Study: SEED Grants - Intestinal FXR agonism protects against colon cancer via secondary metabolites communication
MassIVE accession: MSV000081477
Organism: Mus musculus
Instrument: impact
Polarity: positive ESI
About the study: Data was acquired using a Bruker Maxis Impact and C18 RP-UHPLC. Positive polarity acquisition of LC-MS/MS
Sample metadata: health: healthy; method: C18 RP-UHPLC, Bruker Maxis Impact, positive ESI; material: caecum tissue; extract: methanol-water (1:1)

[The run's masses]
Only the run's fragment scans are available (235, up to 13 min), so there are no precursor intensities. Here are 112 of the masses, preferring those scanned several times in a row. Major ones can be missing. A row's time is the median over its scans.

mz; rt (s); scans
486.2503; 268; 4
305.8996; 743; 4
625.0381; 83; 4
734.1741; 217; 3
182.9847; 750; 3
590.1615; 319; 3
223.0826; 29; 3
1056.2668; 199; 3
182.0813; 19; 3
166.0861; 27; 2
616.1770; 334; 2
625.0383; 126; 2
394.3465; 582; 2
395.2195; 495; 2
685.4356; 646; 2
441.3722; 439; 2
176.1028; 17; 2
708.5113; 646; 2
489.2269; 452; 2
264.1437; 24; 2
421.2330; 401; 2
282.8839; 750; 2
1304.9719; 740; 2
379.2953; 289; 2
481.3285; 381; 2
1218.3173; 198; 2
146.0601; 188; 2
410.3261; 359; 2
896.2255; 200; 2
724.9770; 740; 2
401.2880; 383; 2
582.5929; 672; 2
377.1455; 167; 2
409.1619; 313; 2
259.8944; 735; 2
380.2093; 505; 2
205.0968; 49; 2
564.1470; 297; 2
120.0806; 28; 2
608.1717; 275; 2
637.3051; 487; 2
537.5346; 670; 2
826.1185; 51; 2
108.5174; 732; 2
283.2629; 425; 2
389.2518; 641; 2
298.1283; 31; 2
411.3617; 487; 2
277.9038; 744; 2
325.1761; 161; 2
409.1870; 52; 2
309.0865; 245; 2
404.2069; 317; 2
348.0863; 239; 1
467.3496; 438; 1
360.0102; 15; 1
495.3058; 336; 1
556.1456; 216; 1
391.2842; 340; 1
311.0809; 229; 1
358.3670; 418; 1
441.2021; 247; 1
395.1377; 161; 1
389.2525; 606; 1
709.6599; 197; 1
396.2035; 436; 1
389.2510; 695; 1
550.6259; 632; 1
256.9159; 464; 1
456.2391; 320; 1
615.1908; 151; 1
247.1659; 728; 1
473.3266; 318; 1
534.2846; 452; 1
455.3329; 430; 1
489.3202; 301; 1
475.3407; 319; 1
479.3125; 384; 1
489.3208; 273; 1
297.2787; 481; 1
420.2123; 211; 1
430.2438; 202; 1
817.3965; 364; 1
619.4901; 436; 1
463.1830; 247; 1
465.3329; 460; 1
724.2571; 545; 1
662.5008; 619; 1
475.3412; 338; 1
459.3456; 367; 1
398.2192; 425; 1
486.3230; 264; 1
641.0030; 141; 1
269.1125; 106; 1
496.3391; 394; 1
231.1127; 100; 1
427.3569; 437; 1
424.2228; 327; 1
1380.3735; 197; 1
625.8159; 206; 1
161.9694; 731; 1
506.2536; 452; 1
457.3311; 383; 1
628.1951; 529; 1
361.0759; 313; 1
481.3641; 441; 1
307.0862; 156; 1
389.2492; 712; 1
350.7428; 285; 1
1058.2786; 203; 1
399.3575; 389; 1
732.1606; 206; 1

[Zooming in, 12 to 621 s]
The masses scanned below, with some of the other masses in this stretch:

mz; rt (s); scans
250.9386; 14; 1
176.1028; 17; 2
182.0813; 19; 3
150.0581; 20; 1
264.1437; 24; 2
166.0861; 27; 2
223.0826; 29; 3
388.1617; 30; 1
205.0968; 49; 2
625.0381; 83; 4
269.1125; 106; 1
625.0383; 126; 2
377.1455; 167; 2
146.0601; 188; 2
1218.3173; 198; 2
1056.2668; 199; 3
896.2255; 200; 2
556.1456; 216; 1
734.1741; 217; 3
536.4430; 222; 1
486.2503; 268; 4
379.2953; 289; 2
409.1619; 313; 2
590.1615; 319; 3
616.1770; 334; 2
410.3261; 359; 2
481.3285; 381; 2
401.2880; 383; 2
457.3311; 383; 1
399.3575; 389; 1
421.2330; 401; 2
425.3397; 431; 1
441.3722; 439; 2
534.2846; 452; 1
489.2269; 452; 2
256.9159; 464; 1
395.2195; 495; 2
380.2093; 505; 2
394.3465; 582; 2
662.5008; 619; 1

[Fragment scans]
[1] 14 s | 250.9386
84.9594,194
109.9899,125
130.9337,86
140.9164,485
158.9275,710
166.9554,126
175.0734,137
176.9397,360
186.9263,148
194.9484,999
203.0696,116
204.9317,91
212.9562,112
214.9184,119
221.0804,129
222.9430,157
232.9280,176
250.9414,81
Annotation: Reads as inorganic or metal-containing ion.

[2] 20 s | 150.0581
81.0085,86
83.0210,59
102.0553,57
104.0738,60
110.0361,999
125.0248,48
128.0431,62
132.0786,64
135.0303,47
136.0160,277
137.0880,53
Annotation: Ion formula probably C5H12NO2S+. Some main peaks are unassigned, so the spectrum may be mixed.

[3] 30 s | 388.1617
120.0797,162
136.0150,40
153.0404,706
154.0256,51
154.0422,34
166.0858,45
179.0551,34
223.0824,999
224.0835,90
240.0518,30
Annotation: No confident match or formula.

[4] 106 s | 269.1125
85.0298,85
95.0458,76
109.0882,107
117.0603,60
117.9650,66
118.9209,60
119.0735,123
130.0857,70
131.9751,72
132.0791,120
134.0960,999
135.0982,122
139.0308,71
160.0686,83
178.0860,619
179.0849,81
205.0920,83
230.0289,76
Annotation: Ion formula C12H17N2O5+; adduct and structure open. This scan alone may not settle the call.
Peak formulas, by exact mass:
  119.0735 = C8H9N+•
  130.0857 = C6H12NO2+
  134.0960 = C9H12N+
  178.0860 = C10H12NO2+ (C2H5NO3 lost)

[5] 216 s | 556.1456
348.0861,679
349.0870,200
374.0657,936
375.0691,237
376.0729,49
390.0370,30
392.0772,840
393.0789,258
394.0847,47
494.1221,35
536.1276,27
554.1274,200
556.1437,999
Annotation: Tentative formulas, best first: C22H31NNaO12S+, score 0.13.

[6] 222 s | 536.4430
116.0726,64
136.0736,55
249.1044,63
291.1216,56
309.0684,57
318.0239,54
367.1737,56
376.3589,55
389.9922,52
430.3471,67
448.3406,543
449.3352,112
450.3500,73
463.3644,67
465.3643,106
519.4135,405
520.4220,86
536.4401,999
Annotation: Ion C31H58N3O4+, likely [M+H]+ of C31H57N3O4; structure open. This scan alone may not settle the call.
Possible structures for C31H57N3O4 [M+H]+ (probability):
  0.11 CC(CCC(=O)NCCCNCCCCN)C1CCC2C3C(O)C(O)C4CC(O)CCC4(C)C3CCC12C (in silico)
  0.05 CC(CCC(=O)NCCCCNCCCN)C1CCC2C3C(O)C(O)C4CC(O)CCC4(C)C3CCC12C (in silico)
  0.84 other
Peak formulas, by exact mass:
  448.3406 = C27H46NO4+ (C4H12N2 lost)
  449.3352 = C26H45N2O4+ (C5H13N lost)
  463.3644 = C28H49NO4+•
  519.4135 = C31H55N2O4+ (NH3 lost)
  520.4220 = C31H56N2O4+•
  536.4401 = precursor

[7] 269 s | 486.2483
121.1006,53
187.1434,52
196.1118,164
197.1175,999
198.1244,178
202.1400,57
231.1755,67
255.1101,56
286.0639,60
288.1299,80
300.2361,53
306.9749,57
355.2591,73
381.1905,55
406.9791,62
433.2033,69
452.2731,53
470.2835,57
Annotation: Ion formula probably C27H36NO7+.
Peak formulas, by exact mass:
  121.1006 = C9H13+
  196.1118 = C14H14N+
  197.1175 = C11H17O3+
  381.1905 = C20H29O7+

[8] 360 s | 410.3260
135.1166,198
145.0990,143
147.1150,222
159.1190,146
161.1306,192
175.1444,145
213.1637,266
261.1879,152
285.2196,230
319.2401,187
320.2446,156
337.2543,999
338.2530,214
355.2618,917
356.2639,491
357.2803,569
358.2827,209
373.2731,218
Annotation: Ion formula probably C24H44NO4+. Some main peaks are unassigned, so the spectrum may be mixed.

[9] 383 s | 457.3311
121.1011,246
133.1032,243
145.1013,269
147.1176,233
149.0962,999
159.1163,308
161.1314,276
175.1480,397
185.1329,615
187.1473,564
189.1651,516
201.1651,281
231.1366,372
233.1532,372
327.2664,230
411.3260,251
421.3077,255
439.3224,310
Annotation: Ion C29H45O4+, likely [M+H]+ of C29H44O4; structure open.
Possible structures for C29H44O4 [M+H]+ (probability):
  0.11 30-Norhederagenin, C=C1CCC2(C(=O)O)CCC3(C)C(=CCC4C5(C)CCC(O)C(C)(CO)C5CCC43C)C2C1
  0.04 CC(C)=CCCC1=C2C(CC3(C)C2CC(O)C2C4(C)CCC(O)C(C)C4CCC23C)OC1=O
  0.85 other
Peak formulas, by exact mass:
  121.1011 = C9H13+
  145.1013 = C11H13+
  149.0962 = C10H13O+
  159.1163 = C12H15+
  161.1314 = C12H17+
  175.1480 = C13H19+
  185.1329 = C14H17+
  187.1473 = C14H19+
  231.1366 = C15H19O2+
  233.1532 = C15H21O2+
  411.3260 = C28H43O2+ (CH2O2 lost)

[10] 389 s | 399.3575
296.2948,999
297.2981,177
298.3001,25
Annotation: Likely pendecamaine, CCCCCCCCCCCCCCCC(=O)NCCC[N+](C)(C)CC(=O)[O-] or a close isomer (C23H46N2O3, [M+H]+). Class: Carboxylic acids and derivatives.
Peak formulas, by exact mass:
  296.2948 = C19H38NO+

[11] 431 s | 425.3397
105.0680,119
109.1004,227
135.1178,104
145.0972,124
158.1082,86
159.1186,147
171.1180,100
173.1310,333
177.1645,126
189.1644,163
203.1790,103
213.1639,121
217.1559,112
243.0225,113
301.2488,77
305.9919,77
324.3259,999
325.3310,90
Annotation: Ion formula probably C29H45O2+. This scan alone may not settle the call. Some main peaks are unassigned, so the spectrum may be mixed.

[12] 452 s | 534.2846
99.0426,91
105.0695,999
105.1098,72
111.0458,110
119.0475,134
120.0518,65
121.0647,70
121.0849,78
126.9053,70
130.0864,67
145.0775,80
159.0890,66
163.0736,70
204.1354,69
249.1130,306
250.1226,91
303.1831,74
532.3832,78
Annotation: Fragments with one fitting formula: 130.0864 C6H12NO2+, 121.0647 C8H9O+, 105.0695 C8H9+.

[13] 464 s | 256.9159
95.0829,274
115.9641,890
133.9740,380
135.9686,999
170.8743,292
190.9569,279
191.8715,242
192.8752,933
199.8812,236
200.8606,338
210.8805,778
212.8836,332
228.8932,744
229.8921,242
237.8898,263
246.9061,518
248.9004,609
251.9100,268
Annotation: Reads as inorganic or metal-containing ion.

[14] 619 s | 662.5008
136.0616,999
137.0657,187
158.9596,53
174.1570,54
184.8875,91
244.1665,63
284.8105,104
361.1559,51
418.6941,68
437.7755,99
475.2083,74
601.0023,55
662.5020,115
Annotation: Ion C40H64N5O3+, likely [M+H]+ of C40H63N5O3; structure open. This scan alone may not settle the call.
Possible structures for C40H63N5O3 [M+H]+ (probability):
  0.37 adenosylhopane, CC(CCC1OC(n2cnc3c(N)ncnc32)C(O)C1O)C1CCC2(C)C1CCC1(C)C2CCC2C3(C)CCCC(C)(C)C3CCC21C
  0.63 other
Peak formulas, by exact mass:
  136.0616 = C5H6N5+
  662.5020 = precursor

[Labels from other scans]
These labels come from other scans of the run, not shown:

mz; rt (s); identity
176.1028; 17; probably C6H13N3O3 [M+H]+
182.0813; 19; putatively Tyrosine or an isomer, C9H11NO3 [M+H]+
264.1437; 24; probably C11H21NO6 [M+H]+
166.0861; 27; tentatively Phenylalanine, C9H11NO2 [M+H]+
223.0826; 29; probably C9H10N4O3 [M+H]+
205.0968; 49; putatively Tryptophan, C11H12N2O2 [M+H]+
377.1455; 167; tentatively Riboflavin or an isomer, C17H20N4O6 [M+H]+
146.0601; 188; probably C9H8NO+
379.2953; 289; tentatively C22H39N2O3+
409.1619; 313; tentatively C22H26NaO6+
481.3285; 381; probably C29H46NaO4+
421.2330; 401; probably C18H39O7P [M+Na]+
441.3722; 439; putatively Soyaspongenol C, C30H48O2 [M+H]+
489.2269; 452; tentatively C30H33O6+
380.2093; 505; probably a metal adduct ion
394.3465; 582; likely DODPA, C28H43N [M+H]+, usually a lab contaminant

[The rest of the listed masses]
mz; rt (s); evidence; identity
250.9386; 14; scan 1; probably an inorganic or metal-containing ion
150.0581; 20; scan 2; tentatively C5H12NO2S+ (the spectrum may be mixed)
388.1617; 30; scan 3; no label
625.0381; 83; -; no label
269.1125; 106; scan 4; probably C12H17N2O5+
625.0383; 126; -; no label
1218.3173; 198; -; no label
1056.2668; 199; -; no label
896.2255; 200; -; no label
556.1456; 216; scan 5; no label
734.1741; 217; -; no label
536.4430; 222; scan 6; probably C31H57N3O4 [M+H]+
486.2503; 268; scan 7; tentatively C27H36NO7+
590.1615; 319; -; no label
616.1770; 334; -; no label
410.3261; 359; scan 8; tentatively C24H44NO4+ (the spectrum may be mixed)
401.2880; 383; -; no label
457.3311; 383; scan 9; probably C29H44O4 [M+H]+
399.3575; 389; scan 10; likely pendecamaine or an isomer, C23H46N2O3 [M+H]+, usually a lab contaminant
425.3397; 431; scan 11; tentatively C29H45O2+ (the spectrum may be mixed)
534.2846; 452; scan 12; no label
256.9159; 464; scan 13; probably an inorganic or metal-containing ion
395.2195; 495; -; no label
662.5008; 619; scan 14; probably C40H63N5O3 [M+H]+